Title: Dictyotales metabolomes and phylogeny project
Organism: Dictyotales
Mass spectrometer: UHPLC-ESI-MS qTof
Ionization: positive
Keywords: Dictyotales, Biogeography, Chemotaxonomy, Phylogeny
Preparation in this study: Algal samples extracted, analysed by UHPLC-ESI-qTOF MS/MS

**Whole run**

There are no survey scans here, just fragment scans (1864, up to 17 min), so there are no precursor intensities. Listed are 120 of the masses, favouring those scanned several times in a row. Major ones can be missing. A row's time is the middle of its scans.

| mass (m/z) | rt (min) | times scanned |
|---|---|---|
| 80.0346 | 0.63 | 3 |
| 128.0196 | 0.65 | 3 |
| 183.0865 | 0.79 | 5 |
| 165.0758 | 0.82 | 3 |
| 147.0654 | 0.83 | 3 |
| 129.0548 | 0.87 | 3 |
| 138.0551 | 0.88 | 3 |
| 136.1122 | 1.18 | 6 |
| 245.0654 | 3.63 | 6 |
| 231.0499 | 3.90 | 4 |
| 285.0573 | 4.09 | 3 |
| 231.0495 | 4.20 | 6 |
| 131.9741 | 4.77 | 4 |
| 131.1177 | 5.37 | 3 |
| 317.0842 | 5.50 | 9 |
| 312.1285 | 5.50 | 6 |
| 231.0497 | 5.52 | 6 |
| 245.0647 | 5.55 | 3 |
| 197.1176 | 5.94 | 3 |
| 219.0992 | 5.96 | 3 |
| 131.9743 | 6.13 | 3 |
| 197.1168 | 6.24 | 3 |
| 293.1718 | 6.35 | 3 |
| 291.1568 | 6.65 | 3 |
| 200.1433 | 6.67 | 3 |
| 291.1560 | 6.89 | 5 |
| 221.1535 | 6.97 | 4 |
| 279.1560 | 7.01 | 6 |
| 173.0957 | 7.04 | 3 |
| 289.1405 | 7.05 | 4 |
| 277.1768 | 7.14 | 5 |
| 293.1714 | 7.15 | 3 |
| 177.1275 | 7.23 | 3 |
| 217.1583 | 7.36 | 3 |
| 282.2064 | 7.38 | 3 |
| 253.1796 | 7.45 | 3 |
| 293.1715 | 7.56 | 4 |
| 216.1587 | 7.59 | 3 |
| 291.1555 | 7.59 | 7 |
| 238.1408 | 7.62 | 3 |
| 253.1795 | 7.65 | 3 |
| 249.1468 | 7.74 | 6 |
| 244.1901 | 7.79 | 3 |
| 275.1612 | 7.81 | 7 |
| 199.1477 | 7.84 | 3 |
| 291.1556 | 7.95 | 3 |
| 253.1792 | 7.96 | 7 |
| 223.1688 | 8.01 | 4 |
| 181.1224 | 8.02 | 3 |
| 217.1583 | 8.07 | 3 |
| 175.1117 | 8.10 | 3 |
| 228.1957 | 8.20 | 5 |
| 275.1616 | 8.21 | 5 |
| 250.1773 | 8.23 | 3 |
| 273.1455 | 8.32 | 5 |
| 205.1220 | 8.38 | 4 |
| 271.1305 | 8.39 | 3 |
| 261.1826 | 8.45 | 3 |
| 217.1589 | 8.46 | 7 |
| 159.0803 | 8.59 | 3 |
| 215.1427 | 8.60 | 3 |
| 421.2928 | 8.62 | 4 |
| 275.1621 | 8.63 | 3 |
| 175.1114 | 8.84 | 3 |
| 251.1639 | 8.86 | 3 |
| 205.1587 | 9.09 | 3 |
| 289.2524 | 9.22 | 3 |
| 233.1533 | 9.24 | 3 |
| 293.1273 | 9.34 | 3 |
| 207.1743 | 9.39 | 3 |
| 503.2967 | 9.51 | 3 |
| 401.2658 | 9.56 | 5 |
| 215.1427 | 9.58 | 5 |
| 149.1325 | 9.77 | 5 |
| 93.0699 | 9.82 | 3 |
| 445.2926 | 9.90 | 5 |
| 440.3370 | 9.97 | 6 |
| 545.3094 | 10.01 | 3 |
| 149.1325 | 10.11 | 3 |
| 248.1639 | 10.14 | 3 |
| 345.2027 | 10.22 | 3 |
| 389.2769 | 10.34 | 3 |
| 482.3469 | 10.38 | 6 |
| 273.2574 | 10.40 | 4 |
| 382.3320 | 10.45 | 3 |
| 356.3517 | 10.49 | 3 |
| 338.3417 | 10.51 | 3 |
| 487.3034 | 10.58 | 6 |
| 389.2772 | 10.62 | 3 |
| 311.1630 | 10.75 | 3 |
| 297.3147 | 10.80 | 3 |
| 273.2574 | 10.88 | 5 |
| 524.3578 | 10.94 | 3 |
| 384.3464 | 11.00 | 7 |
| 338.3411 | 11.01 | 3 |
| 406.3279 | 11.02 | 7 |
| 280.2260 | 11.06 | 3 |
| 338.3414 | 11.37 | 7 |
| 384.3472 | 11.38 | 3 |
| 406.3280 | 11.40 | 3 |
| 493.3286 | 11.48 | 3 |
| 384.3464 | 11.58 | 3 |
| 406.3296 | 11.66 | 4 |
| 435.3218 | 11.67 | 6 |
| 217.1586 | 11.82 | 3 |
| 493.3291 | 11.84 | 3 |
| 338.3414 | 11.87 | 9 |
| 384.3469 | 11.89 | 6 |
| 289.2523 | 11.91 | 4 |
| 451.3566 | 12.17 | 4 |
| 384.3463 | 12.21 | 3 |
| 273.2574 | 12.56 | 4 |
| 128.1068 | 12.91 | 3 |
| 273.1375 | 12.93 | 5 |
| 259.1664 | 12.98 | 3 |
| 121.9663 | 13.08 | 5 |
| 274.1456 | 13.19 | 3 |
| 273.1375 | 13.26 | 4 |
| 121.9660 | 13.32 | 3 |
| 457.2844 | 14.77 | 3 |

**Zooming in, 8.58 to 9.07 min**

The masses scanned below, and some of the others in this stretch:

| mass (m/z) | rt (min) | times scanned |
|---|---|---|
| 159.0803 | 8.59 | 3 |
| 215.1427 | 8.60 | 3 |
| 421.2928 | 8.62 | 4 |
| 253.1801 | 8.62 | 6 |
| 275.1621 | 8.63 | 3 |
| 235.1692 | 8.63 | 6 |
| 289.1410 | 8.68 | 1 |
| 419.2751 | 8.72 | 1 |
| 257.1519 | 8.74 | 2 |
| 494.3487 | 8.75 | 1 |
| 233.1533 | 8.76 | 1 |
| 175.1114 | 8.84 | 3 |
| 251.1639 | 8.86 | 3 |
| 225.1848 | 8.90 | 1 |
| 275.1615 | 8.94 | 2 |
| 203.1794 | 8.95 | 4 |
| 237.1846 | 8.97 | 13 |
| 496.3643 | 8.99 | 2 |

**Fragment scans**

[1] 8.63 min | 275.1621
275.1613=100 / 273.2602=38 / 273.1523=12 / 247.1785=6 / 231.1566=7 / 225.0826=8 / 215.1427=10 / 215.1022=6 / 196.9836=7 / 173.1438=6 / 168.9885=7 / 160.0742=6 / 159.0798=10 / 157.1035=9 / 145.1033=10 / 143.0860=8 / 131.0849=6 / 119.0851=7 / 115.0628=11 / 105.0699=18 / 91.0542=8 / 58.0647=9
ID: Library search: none. No confident formula. Precursor loses C2H4O2 to 215.1427. Small ions: 159.0798 C11H11O+, 131.0849 C10H11+, 119.0851 C9H11+, 105.0699 C8H9+, 91.0542 C7H7+, 58.0647 C3H8N+.

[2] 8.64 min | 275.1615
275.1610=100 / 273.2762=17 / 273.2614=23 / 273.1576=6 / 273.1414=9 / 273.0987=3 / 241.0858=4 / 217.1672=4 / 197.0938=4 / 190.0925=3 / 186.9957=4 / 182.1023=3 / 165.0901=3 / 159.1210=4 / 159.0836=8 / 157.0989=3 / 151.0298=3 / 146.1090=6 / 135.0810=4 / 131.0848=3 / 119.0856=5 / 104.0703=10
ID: Ion formula probably C15H24NaO3+. This ion alone may not settle the call.

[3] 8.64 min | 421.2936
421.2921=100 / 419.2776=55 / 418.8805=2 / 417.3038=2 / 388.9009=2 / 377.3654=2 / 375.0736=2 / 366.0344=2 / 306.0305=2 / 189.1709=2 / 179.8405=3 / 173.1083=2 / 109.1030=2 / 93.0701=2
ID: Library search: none. Candidate ion formulas, none certain: C25H41O5+, score 0.39.

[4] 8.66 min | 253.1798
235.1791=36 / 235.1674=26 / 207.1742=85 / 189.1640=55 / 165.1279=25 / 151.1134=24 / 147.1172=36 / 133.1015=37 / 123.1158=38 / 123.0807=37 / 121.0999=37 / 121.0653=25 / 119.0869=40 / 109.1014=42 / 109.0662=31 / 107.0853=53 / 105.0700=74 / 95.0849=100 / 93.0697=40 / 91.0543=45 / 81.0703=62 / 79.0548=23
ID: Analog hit: a known compound | CC1=C(CO)C2(C)CCCC(C)(C)C2C(=O)C1 | [M+H]+ | delta +15.9949 | +O. So [M+H]+ of C15H24O3. The formula is firmer than the structure.
Annotated peaks: m/z 207.1742 C14H23O+; m/z 189.1640 C14H21+; m/z 165.1279 C11H17O+; m/z 147.1172 C11H15+; m/z 133.1015 C10H13+; m/z 123.1158 C9H15+; m/z 123.0807 C8H11O+; m/z 121.0653 C8H9O+; m/z 109.1014 C8H13+; m/z 107.0853 C8H11+; m/z 105.0700 C8H9+; m/z 95.0849 C7H11+; m/z 93.0697 C7H9+; m/z 91.0543 C7H7+; m/z 81.0703 C6H9+; m/z 79.0548 C6H7+

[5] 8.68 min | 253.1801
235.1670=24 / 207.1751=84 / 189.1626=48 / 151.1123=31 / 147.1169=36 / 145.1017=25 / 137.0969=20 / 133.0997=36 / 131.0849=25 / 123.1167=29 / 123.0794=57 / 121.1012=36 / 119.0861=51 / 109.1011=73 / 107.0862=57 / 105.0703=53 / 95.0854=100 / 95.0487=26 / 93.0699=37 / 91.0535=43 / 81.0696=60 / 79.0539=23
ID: Ion formula probably C15H25O3+. Confidence 0.80.
Annotated peaks: m/z 207.1751 C14H23O+; m/z 189.1626 C14H21+; m/z 151.1123 C10H15O+; m/z 147.1169 C11H15+; m/z 137.0969 C9H13O+; m/z 131.0849 C10H11+; m/z 123.1167 C9H15+; m/z 123.0794 C8H11O+; m/z 121.1012 C9H13+; m/z 119.0861 C9H11+; m/z 109.1011 C8H13+; m/z 107.0862 C8H11+; m/z 105.0703 C8H9+; m/z 95.0854 C7H11+; m/z 95.0487 C6H7O+; m/z 93.0699 C7H9+; m/z 91.0535 C7H7+; m/z 81.0696 C6H9+; m/z 79.0539 C6H7+

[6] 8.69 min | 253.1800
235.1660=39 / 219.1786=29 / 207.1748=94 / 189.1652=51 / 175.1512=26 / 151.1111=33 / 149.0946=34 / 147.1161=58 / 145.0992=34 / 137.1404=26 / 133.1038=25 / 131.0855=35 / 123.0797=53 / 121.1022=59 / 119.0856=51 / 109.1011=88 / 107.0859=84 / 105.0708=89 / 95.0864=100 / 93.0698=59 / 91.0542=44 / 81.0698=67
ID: Ion formula probably C15H25O3+. Confidence 0.80.
Annotated peaks: m/z 207.1748 C14H23O+; m/z 151.1111 C10H15O+; m/z 147.1161 C11H15+; m/z 131.0855 C10H11+; m/z 123.0797 C8H11O+; m/z 119.0856 C9H11+; m/z 109.1011 C8H13+; m/z 107.0859 C8H11+; m/z 95.0864 C7H11+; m/z 93.0698 C7H9+; m/z 91.0542 C7H7+; m/z 81.0698 C6H9+

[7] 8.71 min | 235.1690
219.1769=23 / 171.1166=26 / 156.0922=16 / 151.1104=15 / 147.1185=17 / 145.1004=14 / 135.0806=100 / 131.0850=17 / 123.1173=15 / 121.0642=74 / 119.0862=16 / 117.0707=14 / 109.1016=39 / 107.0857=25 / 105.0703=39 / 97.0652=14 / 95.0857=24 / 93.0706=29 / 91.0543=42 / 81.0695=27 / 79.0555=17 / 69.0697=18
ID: Ion formula C15H23O2+; adduct and structure open. Confidence 1.00.
Annotated peaks: m/z 171.1166 C13H15+; m/z 145.1004 C11H13+; m/z 135.0806 C9H11O+; m/z 131.0850 C10H11+; m/z 123.1173 C9H15+; m/z 121.0642 C8H9O+; m/z 119.0862 C9H11+; m/z 117.0707 C9H9+; m/z 109.1016 C8H13+; m/z 107.0857 C8H11+; m/z 105.0703 C8H9+; m/z 97.0652 C6H9O+; m/z 95.0857 C7H11+; m/z 93.0706 C7H9+; m/z 91.0543 C7H7+; m/z 81.0695 C6H9+; m/z 69.0697 C5H9+

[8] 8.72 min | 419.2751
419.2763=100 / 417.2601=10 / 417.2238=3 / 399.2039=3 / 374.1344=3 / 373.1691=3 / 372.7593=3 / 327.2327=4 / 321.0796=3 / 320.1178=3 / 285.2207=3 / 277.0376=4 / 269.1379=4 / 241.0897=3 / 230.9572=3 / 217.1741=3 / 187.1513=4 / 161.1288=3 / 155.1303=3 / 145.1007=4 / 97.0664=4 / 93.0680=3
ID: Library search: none. No confident formula. Small ions: 161.1288 C7H17N2O2+, 145.1007 C11H13+.

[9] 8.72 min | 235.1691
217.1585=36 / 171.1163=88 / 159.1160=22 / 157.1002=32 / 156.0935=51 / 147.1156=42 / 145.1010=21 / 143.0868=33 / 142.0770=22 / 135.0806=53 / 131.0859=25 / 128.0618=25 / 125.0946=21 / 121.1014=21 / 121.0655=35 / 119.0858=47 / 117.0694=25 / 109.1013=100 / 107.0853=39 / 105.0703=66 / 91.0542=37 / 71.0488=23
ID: Ion formula C15H23O2+; adduct and structure open. Confidence 1.00.
Annotated peaks: m/z 217.1585 C15H21O+; m/z 171.1163 C13H15+; m/z 159.1160 C12H15+; m/z 157.1002 C12H13+; m/z 156.0935 C12H12+•; m/z 145.1010 C11H13+; m/z 135.0806 C9H11O+; m/z 131.0859 C10H11+; m/z 128.0618 C10H8+•; m/z 121.1014 C9H13+; m/z 121.0655 C8H9O+; m/z 119.0858 C9H11+; m/z 117.0694 C9H9+; m/z 109.1013 C8H13+; m/z 107.0853 C8H11+; m/z 105.0703 C8H9+; m/z 91.0542 C7H7+; m/z 71.0488 C4H7O+

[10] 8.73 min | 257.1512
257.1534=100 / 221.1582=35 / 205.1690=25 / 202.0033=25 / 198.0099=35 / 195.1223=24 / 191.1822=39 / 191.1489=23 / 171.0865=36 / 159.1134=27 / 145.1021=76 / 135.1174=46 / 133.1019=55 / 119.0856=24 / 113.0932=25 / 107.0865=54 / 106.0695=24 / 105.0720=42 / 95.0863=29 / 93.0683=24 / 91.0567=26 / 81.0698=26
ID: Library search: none. No confident formula. Small ions: 119.0856 C9H11+, 81.0698 C6H9+.

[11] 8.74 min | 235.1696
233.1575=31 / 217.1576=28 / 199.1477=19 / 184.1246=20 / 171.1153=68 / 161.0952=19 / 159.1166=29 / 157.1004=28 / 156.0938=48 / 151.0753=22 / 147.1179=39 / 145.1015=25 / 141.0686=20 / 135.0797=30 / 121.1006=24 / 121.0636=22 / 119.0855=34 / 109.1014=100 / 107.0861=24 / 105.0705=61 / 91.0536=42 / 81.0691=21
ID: Ion formula C15H23O2+; adduct and structure open. This scan alone may not settle the call. Confidence 0.94.
Annotated peaks: m/z 217.1576 C15H21O+; m/z 199.1477 C15H19+; m/z 184.1246 C14H16+•; m/z 161.0952 C11H13O+; m/z 159.1166 C12H15+; m/z 157.1004 C12H13+; m/z 156.0938 C12H12+•; m/z 151.0753 C9H11O2+; m/z 145.1015 C11H13+; m/z 135.0797 C9H11O+; m/z 121.1006 C9H13+; m/z 119.0855 C9H11+; m/z 109.1014 C8H13+; m/z 107.0861 C8H11+; m/z 105.0705 C8H9+; m/z 91.0536 C7H7+; m/z 81.0691 C6H9+

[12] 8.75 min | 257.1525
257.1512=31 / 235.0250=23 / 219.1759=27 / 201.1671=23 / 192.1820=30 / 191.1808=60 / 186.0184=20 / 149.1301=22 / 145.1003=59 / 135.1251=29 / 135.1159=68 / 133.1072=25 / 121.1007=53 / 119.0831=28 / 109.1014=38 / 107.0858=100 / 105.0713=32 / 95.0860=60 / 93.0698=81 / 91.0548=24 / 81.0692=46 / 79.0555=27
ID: Ion formula probably C17H21O2+.

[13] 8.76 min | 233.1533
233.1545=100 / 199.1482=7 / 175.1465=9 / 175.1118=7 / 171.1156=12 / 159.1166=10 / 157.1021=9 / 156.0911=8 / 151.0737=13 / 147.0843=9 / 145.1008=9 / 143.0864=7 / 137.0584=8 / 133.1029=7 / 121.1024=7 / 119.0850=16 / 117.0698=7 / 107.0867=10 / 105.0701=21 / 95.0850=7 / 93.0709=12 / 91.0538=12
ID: Ion formula C15H21O2+; adduct and structure open.

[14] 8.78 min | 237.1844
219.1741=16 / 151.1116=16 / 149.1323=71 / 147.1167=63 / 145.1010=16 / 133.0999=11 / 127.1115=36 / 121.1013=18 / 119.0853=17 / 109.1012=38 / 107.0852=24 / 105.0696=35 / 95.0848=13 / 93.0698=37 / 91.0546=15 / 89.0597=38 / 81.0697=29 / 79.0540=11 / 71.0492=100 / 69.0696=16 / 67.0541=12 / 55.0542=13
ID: Ion formula C15H25O2+; adduct and structure open. Confidence 1.00.
Annotated peaks: m/z 219.1741 C15H23O+; m/z 151.1116 C10H15O+; m/z 149.1323 C11H17+; m/z 147.1167 C11H15+; m/z 127.1115 C8H15O+; m/z 121.1013 C9H13+; m/z 119.0853 C9H11+; m/z 109.1012 C8H13+; m/z 107.0852 C8H11+; m/z 105.0696 C8H9+; m/z 95.0848 C7H11+; m/z 93.0698 C7H9+; m/z 91.0546 C7H7+; m/z 81.0697 C6H9+; m/z 79.0540 C6H7+; m/z 71.0492 C4H7O+; m/z 69.0696 C5H9+; m/z 67.0541 C5H7+; m/z 55.0542 C4H7+

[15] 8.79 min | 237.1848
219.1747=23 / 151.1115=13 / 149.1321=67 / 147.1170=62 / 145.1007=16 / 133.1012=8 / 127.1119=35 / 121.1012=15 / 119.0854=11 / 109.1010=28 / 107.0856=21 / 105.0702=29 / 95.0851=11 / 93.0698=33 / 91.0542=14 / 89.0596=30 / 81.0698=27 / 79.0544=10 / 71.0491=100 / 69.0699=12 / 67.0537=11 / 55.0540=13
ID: Ion formula C15H25O2+; adduct and structure open. Confidence 1.00.
Annotated peaks: m/z 219.1747 C15H23O+; m/z 151.1115 C10H15O+; m/z 149.1321 C11H17+; m/z 147.1170 C11H15+; m/z 133.1012 C10H13+; m/z 127.1119 C8H15O+; m/z 121.1012 C9H13+; m/z 119.0854 C9H11+; m/z 109.1010 C8H13+; m/z 107.0856 C8H11+; m/z 105.0702 C8H9+; m/z 95.0851 C7H11+; m/z 93.0698 C7H9+; m/z 91.0542 C7H7+; m/z 81.0698 C6H9+; m/z 79.0544 C6H7+; m/z 71.0491 C4H7O+; m/z 69.0699 C5H9+; m/z 67.0537 C5H7+; m/z 55.0540 C4H7+

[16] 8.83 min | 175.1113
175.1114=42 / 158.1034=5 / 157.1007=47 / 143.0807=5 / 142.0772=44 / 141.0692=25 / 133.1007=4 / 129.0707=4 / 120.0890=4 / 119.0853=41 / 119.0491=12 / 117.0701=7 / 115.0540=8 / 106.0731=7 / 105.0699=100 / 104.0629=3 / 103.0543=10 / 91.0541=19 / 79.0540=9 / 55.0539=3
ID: Ion formula C12H15O+; adduct and structure open. Confidence 1.00.
Annotated peaks: m/z 175.1114 C12H15O+ (precursor); m/z 157.1007 C12H13+; m/z 142.0772 C11H10+•; m/z 141.0692 C11H9+; m/z 133.1007 C10H13+; m/z 129.0707 C10H9+; m/z 119.0853 C9H11+; m/z 119.0491 C8H7O+; m/z 117.0701 C9H9+; m/z 115.0540 C9H7+; m/z 105.0699 C8H9+; m/z 103.0543 C8H7+; m/z 91.0541 C7H7+; m/z 79.0540 C6H7+

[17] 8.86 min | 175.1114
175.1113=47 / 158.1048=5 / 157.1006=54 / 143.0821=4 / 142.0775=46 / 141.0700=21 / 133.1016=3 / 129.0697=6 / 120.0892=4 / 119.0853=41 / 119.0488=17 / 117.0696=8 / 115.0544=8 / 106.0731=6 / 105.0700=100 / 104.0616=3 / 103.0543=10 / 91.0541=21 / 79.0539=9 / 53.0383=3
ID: Ion formula C12H15O+; adduct and structure open. Confidence 1.00.
Annotated peaks: m/z 175.1113 C12H15O+ (precursor); m/z 157.1006 C12H13+; m/z 142.0775 C11H10+•; m/z 141.0700 C11H9+; m/z 129.0697 C10H9+; m/z 119.0853 C9H11+; m/z 119.0488 C8H7O+; m/z 117.0696 C9H9+; m/z 115.0544 C9H7+; m/z 105.0700 C8H9+; m/z 103.0543 C8H7+; m/z 91.0541 C7H7+; m/z 79.0539 C6H7+

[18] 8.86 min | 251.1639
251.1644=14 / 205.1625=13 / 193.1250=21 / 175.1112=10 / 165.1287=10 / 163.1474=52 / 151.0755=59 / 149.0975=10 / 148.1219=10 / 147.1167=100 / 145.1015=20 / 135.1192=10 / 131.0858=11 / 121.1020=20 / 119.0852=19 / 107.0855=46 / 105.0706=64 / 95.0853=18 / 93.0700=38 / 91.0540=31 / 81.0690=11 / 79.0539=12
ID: Likely formula C15H22O3 ([M+H]+, ion C15H23O3+). Confidence 0.85.
Annotated peaks: m/z 251.1644 C15H23O3+ (precursor); m/z 175.1112 C12H15O+; m/z 163.1474 C12H19+; m/z 151.0755 C9H11O2+; m/z 147.1167 C11H15+; m/z 145.1015 C11H13+; m/z 131.0858 C10H11+; m/z 121.1020 C9H13+; m/z 119.0852 C9H11+; m/z 107.0855 C8H11+; m/z 105.0706 C8H9+; m/z 95.0853 C7H11+; m/z 93.0700 C7H9+; m/z 91.0540 C7H7+; m/z 81.0690 C6H9+; m/z 79.0539 C6H7+

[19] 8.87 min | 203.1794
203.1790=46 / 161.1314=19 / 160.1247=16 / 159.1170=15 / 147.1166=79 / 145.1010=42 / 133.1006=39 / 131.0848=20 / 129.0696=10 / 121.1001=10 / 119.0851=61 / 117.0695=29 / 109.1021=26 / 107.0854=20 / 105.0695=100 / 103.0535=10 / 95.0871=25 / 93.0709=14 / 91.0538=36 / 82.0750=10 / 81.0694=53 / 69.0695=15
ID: Ion formula C15H23+; adduct and structure open. Confidence 1.00.
Annotated peaks: m/z 203.1790 C15H23+ (precursor); m/z 161.1314 C12H17+; m/z 160.1247 C12H16+•; m/z 159.1170 C12H15+; m/z 147.1166 C11H15+; m/z 145.1010 C11H13+; m/z 133.1006 C10H13+; m/z 131.0848 C10H11+; m/z 121.1001 C9H13+; m/z 119.0851 C9H11+; m/z 117.0695 C9H9+; m/z 107.0854 C8H11+; m/z 105.0695 C8H9+; m/z 103.0535 C8H7+; m/z 91.0538 C7H7+; m/z 81.0694 C6H9+; m/z 69.0695 C5H9+

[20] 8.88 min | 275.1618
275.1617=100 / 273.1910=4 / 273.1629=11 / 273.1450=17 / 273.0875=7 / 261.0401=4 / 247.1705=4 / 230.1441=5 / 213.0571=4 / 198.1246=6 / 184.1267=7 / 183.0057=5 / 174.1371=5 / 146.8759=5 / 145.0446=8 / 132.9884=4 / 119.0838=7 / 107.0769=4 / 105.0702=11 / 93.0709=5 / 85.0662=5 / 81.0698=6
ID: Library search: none. No confident formula. Small ions: 105.0702 C8H9+, 81.0698 C6H9+.

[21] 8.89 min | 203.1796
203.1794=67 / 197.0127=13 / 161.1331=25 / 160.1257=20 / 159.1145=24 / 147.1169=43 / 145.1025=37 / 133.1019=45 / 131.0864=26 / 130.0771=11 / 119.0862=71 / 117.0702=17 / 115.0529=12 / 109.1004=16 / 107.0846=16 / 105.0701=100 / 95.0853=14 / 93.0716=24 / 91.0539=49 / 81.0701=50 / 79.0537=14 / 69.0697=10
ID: Ion formula C15H23+; adduct and structure open. Confidence 1.00.
Annotated peaks: m/z 203.1794 C15H23+ (precursor); m/z 161.1331 C12H17+; m/z 147.1169 C11H15+; m/z 133.1019 C10H13+; m/z 119.0862 C9H11+; m/z 117.0702 C9H9+; m/z 109.1004 C8H13+; m/z 107.0846 C8H11+; m/z 105.0701 C8H9+; m/z 95.0853 C7H11+; m/z 91.0539 C7H7+; m/z 81.0701 C6H9+; m/z 79.0537 C6H7+; m/z 69.0697 C5H9+

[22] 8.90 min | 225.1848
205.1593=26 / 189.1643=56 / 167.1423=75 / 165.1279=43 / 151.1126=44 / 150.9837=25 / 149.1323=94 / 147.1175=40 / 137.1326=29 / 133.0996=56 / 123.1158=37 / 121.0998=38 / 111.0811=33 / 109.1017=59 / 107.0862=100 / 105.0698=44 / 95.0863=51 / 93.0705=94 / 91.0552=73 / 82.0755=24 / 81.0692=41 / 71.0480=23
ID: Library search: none. No confident formula. Precursor loses 2 H2O to 189.1643. Small ions: 149.1323 C11H17+, 137.1326 C10H17+.

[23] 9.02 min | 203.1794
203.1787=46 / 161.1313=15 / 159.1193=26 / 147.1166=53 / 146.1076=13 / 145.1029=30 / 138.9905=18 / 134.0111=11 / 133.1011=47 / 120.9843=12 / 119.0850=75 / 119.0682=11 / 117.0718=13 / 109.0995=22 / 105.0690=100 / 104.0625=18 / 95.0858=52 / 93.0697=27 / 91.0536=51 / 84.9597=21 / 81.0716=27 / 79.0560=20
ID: Ion formula C15H23+; adduct and structure open. This scan alone may not settle the call. Confidence 0.98.
Annotated peaks: m/z 203.1787 C15H23+ (precursor); m/z 161.1313 C12H17+; m/z 147.1166 C11H15+; m/z 133.1011 C10H13+; m/z 119.0850 C9H11+; m/z 105.0690 C8H9+; m/z 104.0625 C8H8+•; m/z 95.0858 C7H11+; m/z 93.0697 C7H9+; m/z 91.0536 C7H7+

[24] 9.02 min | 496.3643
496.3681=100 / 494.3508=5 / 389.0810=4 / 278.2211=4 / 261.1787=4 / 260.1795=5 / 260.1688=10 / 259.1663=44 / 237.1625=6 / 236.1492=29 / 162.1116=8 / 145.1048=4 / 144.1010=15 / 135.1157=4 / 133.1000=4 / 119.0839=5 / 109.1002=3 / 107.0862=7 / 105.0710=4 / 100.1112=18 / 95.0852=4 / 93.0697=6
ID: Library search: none. No confident formula. Small ions: 95.0852 C7H11+, 93.0697 C7H9+.

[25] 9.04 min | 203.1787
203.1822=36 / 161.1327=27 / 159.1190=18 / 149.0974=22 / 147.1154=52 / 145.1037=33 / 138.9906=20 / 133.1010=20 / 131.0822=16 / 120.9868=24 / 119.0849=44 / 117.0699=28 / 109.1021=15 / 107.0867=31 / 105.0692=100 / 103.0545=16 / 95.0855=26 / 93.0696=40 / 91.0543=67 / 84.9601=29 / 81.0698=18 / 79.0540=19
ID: Ion formula C15H23+; adduct and structure open. Confidence 1.00.
Annotated peaks: m/z 161.1327 C12H17+; m/z 133.1010 C10H13+; m/z 119.0849 C9H11+; m/z 117.0699 C9H9+; m/z 105.0692 C8H9+; m/z 103.0545 C8H7+; m/z 95.0855 C7H11+; m/z 93.0696 C7H9+; m/z 91.0543 C7H7+; m/z 81.0698 C6H9+; m/z 79.0540 C6H7+

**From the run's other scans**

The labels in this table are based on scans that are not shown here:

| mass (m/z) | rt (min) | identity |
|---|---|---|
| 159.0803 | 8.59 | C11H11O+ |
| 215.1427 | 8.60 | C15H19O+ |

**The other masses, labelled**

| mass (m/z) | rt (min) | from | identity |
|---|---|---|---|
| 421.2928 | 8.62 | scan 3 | unknown |
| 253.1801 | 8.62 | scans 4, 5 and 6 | probably C15H24O3 [M+H]+ |
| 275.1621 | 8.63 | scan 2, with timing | probably [M+Na]+ of the molecule that gives 253.1801 (C15H24O3) |
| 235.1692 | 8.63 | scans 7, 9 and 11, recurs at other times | C15H23O2+ (perhaps background, or a peak's tail) |
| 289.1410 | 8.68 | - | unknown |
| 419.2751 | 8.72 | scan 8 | unknown |
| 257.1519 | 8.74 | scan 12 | tentatively C17H21O2+ |
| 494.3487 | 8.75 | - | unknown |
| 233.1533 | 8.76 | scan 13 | probably C15H21O2+ |
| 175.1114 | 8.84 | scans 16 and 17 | C12H15O+ |
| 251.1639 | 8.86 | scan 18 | probably C15H22O3 [M+H]+ |
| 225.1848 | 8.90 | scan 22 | unknown |
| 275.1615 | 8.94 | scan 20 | unknown |
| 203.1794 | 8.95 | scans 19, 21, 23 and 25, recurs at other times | C15H23+ (perhaps background, or a peak's tail) |
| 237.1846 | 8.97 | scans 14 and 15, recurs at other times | C15H25O2+ (perhaps background, or a peak's tail) |
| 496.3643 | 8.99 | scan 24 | unknown |

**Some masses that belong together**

- At 8.62 min, 2 masses probably come from one molecule, C15H24O3: 253.1801 [M+H]+ and 275.1621 [M+Na]+.